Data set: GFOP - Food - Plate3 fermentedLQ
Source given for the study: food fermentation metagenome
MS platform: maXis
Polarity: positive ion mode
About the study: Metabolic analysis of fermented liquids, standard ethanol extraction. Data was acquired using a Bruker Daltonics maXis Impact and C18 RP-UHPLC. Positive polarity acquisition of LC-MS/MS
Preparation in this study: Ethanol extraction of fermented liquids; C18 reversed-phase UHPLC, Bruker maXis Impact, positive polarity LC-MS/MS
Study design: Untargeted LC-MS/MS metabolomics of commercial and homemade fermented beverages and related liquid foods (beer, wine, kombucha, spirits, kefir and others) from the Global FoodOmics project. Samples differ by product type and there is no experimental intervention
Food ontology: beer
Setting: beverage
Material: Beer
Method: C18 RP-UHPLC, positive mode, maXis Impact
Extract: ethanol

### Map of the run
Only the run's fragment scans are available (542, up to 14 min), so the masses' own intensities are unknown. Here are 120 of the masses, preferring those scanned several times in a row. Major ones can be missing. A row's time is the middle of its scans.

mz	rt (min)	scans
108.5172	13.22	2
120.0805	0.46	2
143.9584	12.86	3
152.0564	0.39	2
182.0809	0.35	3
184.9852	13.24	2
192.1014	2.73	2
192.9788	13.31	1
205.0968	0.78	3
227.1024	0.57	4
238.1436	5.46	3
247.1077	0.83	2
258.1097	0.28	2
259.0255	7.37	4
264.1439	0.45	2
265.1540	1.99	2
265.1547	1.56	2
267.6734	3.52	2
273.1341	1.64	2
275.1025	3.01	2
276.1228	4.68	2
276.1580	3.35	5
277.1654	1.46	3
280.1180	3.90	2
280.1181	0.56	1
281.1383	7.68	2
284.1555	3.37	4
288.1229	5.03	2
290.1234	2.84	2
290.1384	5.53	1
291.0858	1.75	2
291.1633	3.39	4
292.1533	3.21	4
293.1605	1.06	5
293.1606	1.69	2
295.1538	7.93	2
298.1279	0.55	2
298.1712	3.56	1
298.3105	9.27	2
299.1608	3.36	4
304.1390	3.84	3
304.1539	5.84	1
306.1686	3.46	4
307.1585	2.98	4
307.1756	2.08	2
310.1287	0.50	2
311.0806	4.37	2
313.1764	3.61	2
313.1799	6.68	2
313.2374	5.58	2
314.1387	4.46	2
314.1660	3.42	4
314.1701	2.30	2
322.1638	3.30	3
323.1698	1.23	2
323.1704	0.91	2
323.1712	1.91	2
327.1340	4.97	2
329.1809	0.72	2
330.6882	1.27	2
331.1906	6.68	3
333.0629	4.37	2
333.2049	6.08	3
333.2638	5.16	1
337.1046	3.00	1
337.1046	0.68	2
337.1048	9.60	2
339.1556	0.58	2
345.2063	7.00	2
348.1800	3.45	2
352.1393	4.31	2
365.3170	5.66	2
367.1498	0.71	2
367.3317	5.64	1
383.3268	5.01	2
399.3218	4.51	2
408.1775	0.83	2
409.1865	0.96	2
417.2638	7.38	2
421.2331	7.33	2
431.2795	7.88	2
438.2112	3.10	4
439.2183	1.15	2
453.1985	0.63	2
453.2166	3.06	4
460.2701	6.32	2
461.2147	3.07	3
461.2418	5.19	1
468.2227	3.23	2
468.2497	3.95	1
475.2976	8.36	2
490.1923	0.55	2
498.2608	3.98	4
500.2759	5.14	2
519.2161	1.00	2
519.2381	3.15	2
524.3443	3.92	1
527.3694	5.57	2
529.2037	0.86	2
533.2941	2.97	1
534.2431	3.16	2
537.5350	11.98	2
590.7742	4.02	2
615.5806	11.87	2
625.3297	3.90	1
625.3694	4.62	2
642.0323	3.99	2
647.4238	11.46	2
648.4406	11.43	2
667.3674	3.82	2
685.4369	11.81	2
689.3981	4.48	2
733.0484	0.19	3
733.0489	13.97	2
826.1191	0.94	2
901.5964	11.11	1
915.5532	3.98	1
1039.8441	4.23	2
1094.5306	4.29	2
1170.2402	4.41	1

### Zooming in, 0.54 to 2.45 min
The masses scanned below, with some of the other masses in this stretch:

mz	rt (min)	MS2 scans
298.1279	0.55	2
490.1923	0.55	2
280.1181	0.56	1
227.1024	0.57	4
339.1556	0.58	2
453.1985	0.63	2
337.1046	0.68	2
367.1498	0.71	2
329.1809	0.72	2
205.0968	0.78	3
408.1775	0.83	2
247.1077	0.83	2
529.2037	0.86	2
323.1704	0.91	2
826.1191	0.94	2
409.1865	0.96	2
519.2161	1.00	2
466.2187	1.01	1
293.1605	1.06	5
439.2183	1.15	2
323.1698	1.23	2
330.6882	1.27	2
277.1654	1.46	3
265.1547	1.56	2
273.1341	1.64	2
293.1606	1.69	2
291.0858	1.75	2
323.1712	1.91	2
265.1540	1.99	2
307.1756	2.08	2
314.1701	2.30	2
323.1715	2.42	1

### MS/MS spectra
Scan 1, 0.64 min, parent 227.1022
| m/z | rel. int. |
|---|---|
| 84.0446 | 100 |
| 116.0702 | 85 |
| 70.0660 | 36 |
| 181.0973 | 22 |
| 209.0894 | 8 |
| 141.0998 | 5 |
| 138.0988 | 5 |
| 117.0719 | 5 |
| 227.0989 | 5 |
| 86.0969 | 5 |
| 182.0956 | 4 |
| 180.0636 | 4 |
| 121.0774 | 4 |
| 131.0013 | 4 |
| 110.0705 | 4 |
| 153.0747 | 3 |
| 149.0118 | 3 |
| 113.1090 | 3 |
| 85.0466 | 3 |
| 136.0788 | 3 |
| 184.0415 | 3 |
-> Ion formula C10H15N2O4+; adduct and structure open. (p = 0.98). Class: Carboxylic acids and derivatives. A better scan would help confirm this.
Fragment ions:
181.0973 = C9H13N2O2+ loss of CH2O2
116.0702 = C5H10NO2+
86.0969 = C5H12N+
84.0446 = C4H6NO+

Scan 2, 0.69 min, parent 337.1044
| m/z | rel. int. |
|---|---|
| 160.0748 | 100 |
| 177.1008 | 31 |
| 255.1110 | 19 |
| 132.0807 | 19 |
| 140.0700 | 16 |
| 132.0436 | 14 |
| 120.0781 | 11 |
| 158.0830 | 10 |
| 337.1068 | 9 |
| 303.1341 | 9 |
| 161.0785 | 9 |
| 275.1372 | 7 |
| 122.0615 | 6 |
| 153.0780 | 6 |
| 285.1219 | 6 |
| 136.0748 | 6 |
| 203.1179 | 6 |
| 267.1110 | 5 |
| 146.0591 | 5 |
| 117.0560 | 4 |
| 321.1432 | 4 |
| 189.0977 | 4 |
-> Ion formula C18H18NaO5+; adduct and structure open. This ion alone may not settle the call. Some main peaks are unassigned, so the spectrum may be mixed.

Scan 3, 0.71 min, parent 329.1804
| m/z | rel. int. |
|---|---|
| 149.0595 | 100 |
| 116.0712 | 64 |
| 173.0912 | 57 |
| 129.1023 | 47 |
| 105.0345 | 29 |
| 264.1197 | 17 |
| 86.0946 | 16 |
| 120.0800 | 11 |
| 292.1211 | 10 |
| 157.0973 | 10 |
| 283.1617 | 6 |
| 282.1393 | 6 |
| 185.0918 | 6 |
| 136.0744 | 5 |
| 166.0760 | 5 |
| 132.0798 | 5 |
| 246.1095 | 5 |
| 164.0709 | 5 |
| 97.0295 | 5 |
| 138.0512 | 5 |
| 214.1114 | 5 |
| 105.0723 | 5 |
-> Ion formula probably C14H25N4O5+. The call may need more than this one scan. (p = 0.54).
Chance of each structure for C14H24N4O5 [M+H]+:
Val-Asn-Pro, CC(C)C(N)C(=O)NC(CC(N)=O)C(=O)N1CCCC1C(=O)O: 0.19
not listed: 0.81
Fragment ions:
185.0918 = C8H13N2O3+
173.0912 = C7H13N2O3+
164.0709 = C9H10NO2+
157.0973 = C7H13N2O2+
149.0595 = C9H9O2+
132.0798 = C9H10N+
129.1023 = C6H13N2O+
120.0800 = C8H10N+
116.0712 = C5H10NO2+

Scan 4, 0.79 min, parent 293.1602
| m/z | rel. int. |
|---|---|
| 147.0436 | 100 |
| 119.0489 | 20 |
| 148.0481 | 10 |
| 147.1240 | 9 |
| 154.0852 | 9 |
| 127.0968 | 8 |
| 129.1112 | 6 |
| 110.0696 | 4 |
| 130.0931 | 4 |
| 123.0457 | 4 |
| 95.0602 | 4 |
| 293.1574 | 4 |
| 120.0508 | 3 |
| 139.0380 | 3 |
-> Likely formula C14H20N4O3 ([M+H]+, ion C14H21N4O3+). (p = 0.94). Class: Cinnamic acids and derivatives.
Chance of each structure for C14H20N4O3 [M+H]+:
N=C(N)NCC(O)CCNC(=O)C=Cc1ccc(O)cc1: 0.27
NC(N)=NCCC(O)CNC(=O)C=Cc1ccc(O)cc1: 0.04
not listed: 0.69
Fragment ions:
293.1574 = C14H21N4O3+ (precursor)
154.0852 = C8H12NO2+
147.1240 = C5H15N4O+
147.0436 = C9H7O2+
127.0968 = C5H11N4+
119.0489 = C8H7O+

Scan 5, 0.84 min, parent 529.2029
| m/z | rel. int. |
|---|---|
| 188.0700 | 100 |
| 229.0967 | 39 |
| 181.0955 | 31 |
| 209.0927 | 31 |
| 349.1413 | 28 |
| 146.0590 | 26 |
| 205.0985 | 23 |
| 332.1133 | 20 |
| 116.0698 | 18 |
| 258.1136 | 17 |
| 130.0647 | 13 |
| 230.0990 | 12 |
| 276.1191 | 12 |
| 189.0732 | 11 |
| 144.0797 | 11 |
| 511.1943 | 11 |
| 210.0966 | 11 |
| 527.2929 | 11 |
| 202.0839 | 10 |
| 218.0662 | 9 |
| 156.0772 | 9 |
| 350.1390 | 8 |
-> Likely formula C23H32N2O12 ([M+H]+, ion C23H33N2O12+). (p = 0.98).
Fragment ions:
350.1390 = C21H20NO4+
349.1413 = C22H21O4+
332.1133 = C17H18NO6+
258.1136 = C18H14N2+•
229.0967 = C13H13N2O2+
218.0662 = C8H12NO6+
188.0700 = C11H10NO2+
146.0590 = C9H8NO+
144.0797 = C10H10N+
130.0647 = C9H8N+
116.0698 = C5H10NO2+

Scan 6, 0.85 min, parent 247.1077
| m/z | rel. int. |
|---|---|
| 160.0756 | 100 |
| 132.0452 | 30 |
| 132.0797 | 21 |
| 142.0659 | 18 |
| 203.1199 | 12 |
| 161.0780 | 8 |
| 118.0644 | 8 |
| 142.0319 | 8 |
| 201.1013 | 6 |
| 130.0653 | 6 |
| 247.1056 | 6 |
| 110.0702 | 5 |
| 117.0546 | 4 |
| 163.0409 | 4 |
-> Likely formula C13H14N2O3 ([M+H]+, ion C13H15N2O3+). (p = 0.95). Class: Indoles and derivatives.
Fragment ions:
247.1056 = C13H15N2O3+ (precursor)
201.1013 = C12H13N2O+ loss of CH2O2
160.0756 = C10H10NO+ loss of C3H5NO2
132.0797 = C9H10N+
130.0653 = C9H8N+
118.0644 = C8H8N+

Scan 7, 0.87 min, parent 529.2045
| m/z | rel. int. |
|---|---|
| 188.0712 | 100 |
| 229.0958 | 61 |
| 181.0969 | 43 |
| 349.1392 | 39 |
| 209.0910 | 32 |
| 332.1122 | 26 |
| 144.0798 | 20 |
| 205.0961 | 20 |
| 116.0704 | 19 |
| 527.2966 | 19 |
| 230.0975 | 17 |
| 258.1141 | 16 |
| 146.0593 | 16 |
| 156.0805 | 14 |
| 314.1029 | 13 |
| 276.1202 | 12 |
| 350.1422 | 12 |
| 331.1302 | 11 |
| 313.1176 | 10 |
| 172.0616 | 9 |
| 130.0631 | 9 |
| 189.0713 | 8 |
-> Likely formula C23H32N2O12 ([M+H]+, ion C23H33N2O12+). (p = 0.97).
Fragment ions:
349.1392 = C17H21N2O6+
332.1122 = C17H18NO6+
258.1141 = C18H14N2+•
229.0958 = C13H13N2O2+
209.0910 = C10H13N2O3+
205.0961 = C11H13N2O2+
181.0969 = C9H13N2O2+
156.0805 = C11H10N+
146.0593 = C9H8NO+
144.0798 = C10H10N+
116.0704 = C5H10NO2+

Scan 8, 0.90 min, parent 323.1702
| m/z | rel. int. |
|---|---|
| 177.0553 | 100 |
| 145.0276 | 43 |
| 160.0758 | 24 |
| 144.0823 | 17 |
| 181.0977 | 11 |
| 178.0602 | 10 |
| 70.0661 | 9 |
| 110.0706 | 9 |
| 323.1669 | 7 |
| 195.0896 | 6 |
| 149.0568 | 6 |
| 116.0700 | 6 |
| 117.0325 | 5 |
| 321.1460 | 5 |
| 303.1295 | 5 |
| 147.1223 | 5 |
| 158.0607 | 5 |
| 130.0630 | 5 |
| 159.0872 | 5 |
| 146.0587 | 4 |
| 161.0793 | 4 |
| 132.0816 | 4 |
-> By mass alone: 116.0700 C5H10NO2+, 110.0706 C5H8N3+.

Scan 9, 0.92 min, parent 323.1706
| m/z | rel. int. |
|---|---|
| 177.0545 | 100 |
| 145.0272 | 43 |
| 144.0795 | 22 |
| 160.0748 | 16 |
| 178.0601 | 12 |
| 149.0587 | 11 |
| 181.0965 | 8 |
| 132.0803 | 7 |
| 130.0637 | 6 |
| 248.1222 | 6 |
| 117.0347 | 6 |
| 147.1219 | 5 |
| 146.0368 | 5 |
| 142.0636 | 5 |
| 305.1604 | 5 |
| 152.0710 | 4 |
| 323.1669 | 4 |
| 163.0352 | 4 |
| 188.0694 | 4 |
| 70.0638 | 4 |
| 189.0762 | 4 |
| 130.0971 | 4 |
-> Ion C15H23N4O4+; neutral C15H22N4O4, RDBE 7; structure open.
Fragment ions:
323.1669 = C15H23N4O4+ (precursor)
305.1604 = C15H21N4O3+ loss of H2O
188.0694 = C11H10NO2+
181.0965 = C9H13N2O2+
177.0545 = C10H9O3+
160.0748 = C10H10NO+
152.0710 = C8H10NO2+
149.0587 = C9H9O2+
145.0272 = C9H5O2+
144.0795 = C10H10N+
132.0803 = C9H10N+

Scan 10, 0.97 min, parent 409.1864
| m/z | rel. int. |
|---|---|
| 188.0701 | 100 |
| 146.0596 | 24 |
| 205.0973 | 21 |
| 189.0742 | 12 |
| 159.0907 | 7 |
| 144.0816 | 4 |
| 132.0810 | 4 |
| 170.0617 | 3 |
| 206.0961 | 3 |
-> Ion formula C22H25N4O4+; adduct and structure open. (p = 0.99). Class: Indoles and derivatives.
Fragment ions:
205.0973 = C11H13N2O2+
188.0701 = C11H10NO2+
159.0907 = C10H11N2+
146.0596 = C9H8NO+

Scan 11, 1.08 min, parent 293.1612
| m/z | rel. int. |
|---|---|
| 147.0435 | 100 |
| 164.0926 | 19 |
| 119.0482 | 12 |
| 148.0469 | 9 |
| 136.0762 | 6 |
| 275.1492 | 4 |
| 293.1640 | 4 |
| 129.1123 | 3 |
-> Likely formula C14H20N4O3 ([M+H]+, ion C14H21N4O3+). (p = 0.94).
Chance of each structure for C14H20N4O3 [M+H]+:
N=C(N)NCC(O)CCNC(=O)C=Cc1ccc(O)cc1: 0.27
NC(N)=NCCC(O)CNC(=O)C=Cc1ccc(O)cc1: 0.04
not listed: 0.69
Fragment ions:
147.0435 = C9H7O2+
136.0762 = C8H10NO+
119.0482 = C8H7O+

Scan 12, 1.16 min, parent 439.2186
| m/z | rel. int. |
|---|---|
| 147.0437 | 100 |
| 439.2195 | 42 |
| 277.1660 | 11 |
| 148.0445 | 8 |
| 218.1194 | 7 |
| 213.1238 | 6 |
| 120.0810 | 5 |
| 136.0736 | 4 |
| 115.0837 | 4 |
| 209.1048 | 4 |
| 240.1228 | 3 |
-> Likely formula C20H30N4O7 ([M+H]+, ion C20H31N4O7+). (p = 0.94).
Chance of each structure for C20H30N4O7 [M+H]+:
N=C(N)NCCCCNC(=O)C=Cc1ccc(OC2OC(CO)C(O)C(O)C2O)cc1 (in silico): 0.20
not listed: 0.80
Fragment ions:
439.2195 = C20H31N4O7+ (precursor)
277.1660 = C14H21N4O2+
213.1238 = C10H17N2O3+
147.0437 = C9H7O2+
120.0810 = C8H10N+

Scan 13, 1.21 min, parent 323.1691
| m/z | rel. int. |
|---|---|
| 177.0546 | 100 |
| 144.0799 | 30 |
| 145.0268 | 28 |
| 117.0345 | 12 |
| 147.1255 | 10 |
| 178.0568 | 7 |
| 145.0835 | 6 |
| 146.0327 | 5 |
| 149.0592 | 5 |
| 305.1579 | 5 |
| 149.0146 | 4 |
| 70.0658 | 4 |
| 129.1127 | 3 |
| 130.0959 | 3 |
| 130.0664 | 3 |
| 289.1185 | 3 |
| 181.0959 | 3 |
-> Likely formula C15H22N4O4 ([M+H]+, ion C15H23N4O4+). (p = 0.95).
Chance of each structure for C15H22N4O4 [M+H]+:
COc1cc(C=CC(=O)NCCC(O)CNC(=N)N)ccc1O (in silico): 0.11
COc1cc(C=CC(=O)NCC(O)CCNC(=N)N)ccc1O (in silico): 0.03
not listed: 0.86
Fragment ions:
177.0546 = C10H9O3+
149.0592 = C9H9O2+
144.0799 = C10H10N+

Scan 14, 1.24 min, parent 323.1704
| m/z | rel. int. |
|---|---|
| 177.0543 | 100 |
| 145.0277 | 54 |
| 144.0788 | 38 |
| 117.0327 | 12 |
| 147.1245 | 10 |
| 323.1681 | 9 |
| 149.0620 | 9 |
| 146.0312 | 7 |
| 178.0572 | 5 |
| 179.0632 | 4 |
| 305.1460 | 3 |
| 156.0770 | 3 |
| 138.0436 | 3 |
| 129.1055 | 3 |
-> Likely formula C15H22N4O4 ([M+H]+, ion C15H23N4O4+). (p = 0.96). Class: Cinnamic acids and derivatives.
Chance of each structure for C15H22N4O4 [M+H]+:
COc1cc(C=CC(=O)NCCC(O)CNC(=N)N)ccc1O (in silico): 0.11
COc1cc(C=CC(=O)NCC(O)CCNC(=N)N)ccc1O (in silico): 0.03
not listed: 0.86
Fragment ions:
323.1681 = C15H23N4O4+ (precursor)
177.0543 = C10H9O3+
147.1245 = C5H15N4O+
145.0277 = C9H5O2+
117.0327 = C8H5O+

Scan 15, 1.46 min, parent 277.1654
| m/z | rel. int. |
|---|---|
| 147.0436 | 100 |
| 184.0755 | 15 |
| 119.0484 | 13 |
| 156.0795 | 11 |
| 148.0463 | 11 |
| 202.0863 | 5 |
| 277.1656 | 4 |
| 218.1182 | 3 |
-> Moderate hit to Coumaroyl agmatine, NC(N)=NCCCCNC(=O)C=Cc1ccc(O)cc1; C14H20N4O2 as [M+H]+. The formula is firmer than the structure. Belongs to Phenylpropanoids and polyketides / Cinnamic acids and derivatives.
Fragment ions:
277.1656 = C14H21N4O2+ (precursor)
147.0436 = C9H7O2+
119.0484 = C8H7O+

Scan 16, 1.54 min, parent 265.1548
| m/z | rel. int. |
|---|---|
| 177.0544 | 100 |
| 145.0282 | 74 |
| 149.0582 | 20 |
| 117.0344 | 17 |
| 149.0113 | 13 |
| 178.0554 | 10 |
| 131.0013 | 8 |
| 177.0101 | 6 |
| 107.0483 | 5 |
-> [M+H]+ of C14H20N2O3: Feruloylputrescine, COc1cc(C=CC(=O)NCCCCN)ccc1O. (p = 0.95). Class: Cinnamic acids and derivatives.
Chance of each structure for C14H20N2O3 [M+H]+:
Feruloylputrescine, COc1cc(C=CC(=O)NCCCCN)ccc1O: 0.95
not listed: 0.05
Fragment ions:
177.0544 = C10H9O3+ feruloyl acylium
145.0282 = C9H5O2+
107.0483 = C7H7O+

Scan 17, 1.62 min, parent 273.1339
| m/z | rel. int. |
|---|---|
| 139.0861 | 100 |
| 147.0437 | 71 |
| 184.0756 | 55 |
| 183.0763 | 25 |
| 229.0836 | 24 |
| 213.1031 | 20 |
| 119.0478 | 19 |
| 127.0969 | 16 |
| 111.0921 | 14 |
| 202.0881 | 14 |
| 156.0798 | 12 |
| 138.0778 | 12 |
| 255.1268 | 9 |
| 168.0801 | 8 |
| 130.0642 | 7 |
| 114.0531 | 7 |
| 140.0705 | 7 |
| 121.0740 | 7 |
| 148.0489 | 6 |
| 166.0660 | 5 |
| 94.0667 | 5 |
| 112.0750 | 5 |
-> Ranked ion formulas (unconfirmed): C14H17N4O2+ 0.70. The first would be C14H16N4O2 as [M+H]+. If C14H17N4O2+: peaks explained: 184.0756 C12H10NO+, 168.0801 C12H10N+, 156.0798 C11H10N+, 147.0437 C9H7O2+, 140.0705 C7H10NO2+, 139.0861 C7H11N2O+, 130.0642 C9H8N+, 127.0969 C5H11N4+, 112.0750 C6H10NO+, 111.0921 C6H11N2+.

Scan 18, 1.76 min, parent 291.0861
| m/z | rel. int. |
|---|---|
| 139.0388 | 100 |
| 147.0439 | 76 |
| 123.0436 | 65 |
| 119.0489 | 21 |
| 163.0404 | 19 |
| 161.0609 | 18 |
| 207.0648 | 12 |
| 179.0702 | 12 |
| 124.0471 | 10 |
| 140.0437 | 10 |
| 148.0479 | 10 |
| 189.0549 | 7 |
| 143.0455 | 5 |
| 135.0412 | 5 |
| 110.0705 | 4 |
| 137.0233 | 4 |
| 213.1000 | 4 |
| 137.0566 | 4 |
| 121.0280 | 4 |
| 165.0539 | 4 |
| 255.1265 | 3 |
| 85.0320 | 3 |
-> epicatechin, C15H14O6, [M+H]+, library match (level 2). SMILES Oc1cc(O)c2c(c1)OC(c1ccc(O)c(O)c1)C(O)C2 Ambiguous: 3`,4,4`,5,7-Pentahydroxyflavan (Oc1cc(O)c2c(c1)OC(c1ccc(O)c(O)c1)CC2O) fits too. (Phenylpropanoids and polyketides > Flavonoids).
Fragment ions:
207.0648 = C11H11O4+ loss of C4H4O2
189.0549 = C11H9O3+
179.0702 = C10H11O3+
165.0539 = C9H9O3+
147.0439 = C9H7O2+
139.0388 = C7H7O3+
137.0233 = C7H5O3+
123.0436 = C7H7O2+
119.0489 = C8H7O+

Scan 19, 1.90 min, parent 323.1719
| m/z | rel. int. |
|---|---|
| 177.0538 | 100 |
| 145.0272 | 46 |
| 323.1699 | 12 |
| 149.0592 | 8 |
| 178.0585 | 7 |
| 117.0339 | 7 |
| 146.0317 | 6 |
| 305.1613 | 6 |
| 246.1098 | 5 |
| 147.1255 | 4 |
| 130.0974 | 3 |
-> Level 3: related to the [M+H]+ ion of Feruloyl agmatine, COc1cc(C=CC(=O)NCCCCN=C(N)N)ccc1O, with +O (+15.9949 Da). Ion C15H23N4O4+, neutral C15H22N4O4. Suggests an extra oxygen (hydroxylated or oxidized form). The formula is firmer than the structure.
Fragment ions:
323.1699 = C15H23N4O4+ (precursor)
177.0538 = C10H9O3+
149.0592 = C9H9O2+
145.0272 = C9H5O2+
130.0974 = C5H12N3O+
117.0339 = C8H5O+

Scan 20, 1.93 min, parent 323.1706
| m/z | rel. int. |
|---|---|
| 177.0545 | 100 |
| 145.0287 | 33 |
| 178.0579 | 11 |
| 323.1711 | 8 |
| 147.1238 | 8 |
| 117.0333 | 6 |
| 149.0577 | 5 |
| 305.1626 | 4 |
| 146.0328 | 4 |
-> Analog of Feruloyl agmatine (COc1cc(C=CC(=O)NCCCCN=C(N)N)ccc1O); mass difference +15.9949, +O. That gives C15H22N4O4 ([M+H]+). Most simply an extra oxygen (hydroxylated or oxidized form), position undetermined. The link is tentative.
Fragment ions:
323.1711 = C15H23N4O4+ (precursor)
177.0545 = C10H9O3+
147.1238 = C5H15N4O+
145.0287 = C9H5O2+
117.0333 = C8H5O+

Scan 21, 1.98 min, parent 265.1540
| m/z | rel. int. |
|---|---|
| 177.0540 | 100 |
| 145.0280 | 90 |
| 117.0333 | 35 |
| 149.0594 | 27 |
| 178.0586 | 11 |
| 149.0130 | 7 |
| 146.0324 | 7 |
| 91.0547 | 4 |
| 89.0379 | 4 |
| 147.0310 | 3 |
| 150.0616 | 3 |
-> [M+H]+, C14H20N2O3, COc1cc(C=CC(=O)NCCCCN)ccc1O, Feruloylputrescine [level 2]. Belongs to Phenylpropanoids and polyketides > Cinnamic acids and derivatives.
Fragment ions:
177.0540 = C10H9O3+ feruloyl acylium
149.0594 = C9H9O2+
145.0280 = C9H5O2+
117.0333 = C8H5O+
89.0379 = C7H5+

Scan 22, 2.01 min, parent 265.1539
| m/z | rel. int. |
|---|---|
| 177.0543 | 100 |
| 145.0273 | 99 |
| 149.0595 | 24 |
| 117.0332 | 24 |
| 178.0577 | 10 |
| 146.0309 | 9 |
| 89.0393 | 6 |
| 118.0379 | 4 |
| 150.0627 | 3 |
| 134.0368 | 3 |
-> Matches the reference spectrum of Feruloylputrescine. Formula C14H20N2O3, ion [M+H]+, structure C(CCCN)NC(=O)C=Cc1ccc(O)c(OC)c1.
Fragment ions:
177.0543 = C10H9O3+ feruloyl acylium
149.0595 = C9H9O2+
145.0273 = C9H5O2+
117.0332 = C8H5O+
89.0393 = C7H5+

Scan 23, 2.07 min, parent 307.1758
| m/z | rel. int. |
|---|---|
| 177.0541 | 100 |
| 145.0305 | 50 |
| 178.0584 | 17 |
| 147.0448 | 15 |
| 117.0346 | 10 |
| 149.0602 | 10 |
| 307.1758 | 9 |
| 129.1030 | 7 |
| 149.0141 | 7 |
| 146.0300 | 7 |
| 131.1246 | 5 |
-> Tentatively Feruloyl agmatine, COc1cc(C=CC(=O)NCCCCNC(=N)N)ccc1O or a related isomer (C15H22N4O3, [M+H]+). The call may need more than this one scan. (p = 0.58).
Chance of each structure for C15H22N4O3 [M+H]+:
Feruloyl agmatine, COc1cc(C=CC(=O)NCCCCNC(=N)N)ccc1O: 0.42
COc1cc(C=CC(=O)NC(N)=NCCCCN)ccc1O: 0.04
not listed: 0.54
Fragment ions:
307.1758 = C15H23N4O3+ (precursor)
177.0541 = C10H9O3+
149.0602 = C9H9O2+

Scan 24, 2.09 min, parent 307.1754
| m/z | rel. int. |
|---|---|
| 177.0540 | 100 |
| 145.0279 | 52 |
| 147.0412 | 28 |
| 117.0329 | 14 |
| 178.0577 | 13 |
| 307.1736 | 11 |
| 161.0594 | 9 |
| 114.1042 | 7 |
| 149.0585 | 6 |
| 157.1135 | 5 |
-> C15H22N4O3, [M+H]+: Feruloyl agmatine or an isomer (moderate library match). c1cc(C=CC(=O)NCCCCN=C(N)N)cc(OC)c1O. Compound class: Phenylpropanoids and polyketides / Cinnamic acids and derivatives.
Fragment ions:
307.1736 = C15H23N4O3+ (precursor)
177.0540 = C10H9O3+
149.0585 = C9H9O2+
145.0279 = C9H5O2+
117.0329 = C8H5O+

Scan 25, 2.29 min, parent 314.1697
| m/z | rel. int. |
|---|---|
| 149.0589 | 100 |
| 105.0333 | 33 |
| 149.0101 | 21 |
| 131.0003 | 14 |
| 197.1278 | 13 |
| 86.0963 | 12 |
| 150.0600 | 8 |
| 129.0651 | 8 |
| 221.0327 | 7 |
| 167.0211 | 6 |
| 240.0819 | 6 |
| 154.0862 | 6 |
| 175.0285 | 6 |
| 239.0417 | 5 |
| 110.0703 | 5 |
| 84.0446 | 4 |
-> By mass alone: 154.0862 C8H12NO2+, 129.0651 C5H9N2O2+, 110.0703 C5H8N3+, 86.0963 C5H12N+.

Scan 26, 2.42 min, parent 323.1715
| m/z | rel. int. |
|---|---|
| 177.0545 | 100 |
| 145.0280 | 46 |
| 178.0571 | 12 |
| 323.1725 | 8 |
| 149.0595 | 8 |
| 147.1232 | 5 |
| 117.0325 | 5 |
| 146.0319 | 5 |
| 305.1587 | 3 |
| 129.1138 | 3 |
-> Level 3: related to the [M+H]+ ion of Feruloyl agmatine, COc1cc(C=CC(=O)NCCCCN=C(N)N)ccc1O, with +O (+15.9949 Da). Likely C15H22N4O4, observed as [M+H]+. Reads as an extra oxygen (hydroxylated or oxidized form). Treat the relationship as a lead only.
Fragment ions:
323.1725 = C15H23N4O4+ (precursor)
177.0545 = C10H9O3+
149.0595 = C9H9O2+
147.1232 = C5H15N4O+
145.0280 = C9H5O2+
117.0325 = C8H5O+

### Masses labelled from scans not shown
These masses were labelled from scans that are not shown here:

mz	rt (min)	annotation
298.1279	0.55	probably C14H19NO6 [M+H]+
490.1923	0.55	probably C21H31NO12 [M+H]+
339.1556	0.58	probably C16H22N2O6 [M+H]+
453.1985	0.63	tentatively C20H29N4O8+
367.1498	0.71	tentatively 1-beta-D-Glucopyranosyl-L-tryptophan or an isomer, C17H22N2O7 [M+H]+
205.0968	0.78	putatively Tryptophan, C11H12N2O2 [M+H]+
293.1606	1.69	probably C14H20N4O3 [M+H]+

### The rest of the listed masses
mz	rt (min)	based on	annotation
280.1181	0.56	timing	probably [M+H-H2O]+ of the molecule that gives 298.1279 (C14H19NO6)
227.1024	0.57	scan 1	probably C10H15N2O4+
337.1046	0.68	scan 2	probably C18H18NaO5+ (the spectrum may be mixed)
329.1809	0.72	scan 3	tentatively C14H25N4O5+
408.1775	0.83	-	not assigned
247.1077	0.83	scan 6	probably C13H14N2O3 [M+H]+
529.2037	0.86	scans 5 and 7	probably C23H32N2O12 [M+H]+
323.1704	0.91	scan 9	C15H23N4O4+
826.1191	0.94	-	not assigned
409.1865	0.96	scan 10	C22H25N4O4+
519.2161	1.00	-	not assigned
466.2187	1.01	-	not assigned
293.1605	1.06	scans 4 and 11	probably C14H20N4O3 [M+H]+
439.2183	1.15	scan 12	probably C20H30N4O7 [M+H]+
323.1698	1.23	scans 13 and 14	probably C15H22N4O4 [M+H]+
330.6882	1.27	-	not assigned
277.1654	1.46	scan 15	tentatively Coumaroyl agmatine or an isomer, C14H20N4O2 [M+H]+
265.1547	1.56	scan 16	Feruloylputrescine, C14H20N2O3 [M+H]+
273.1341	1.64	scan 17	not assigned
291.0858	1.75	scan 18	putatively epicatechin or an isomer, C15H14O6 [M+H]+
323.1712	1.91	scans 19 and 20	probably C15H22N4O4 [M+H]+
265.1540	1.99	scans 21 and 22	putatively Feruloylputrescine, C14H20N2O3 [M+H]+
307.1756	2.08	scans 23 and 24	tentatively Feruloyl agmatine or an isomer, C15H22N4O3 [M+H]+
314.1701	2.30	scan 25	not assigned
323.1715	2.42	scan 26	probably C15H22N4O4 [M+H]+

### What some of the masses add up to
- At 0.55 min, 2 masses probably come from one molecule, C14H19NO6: 298.1279 [M+H]+ and 280.1181 [M+H-H2O]+.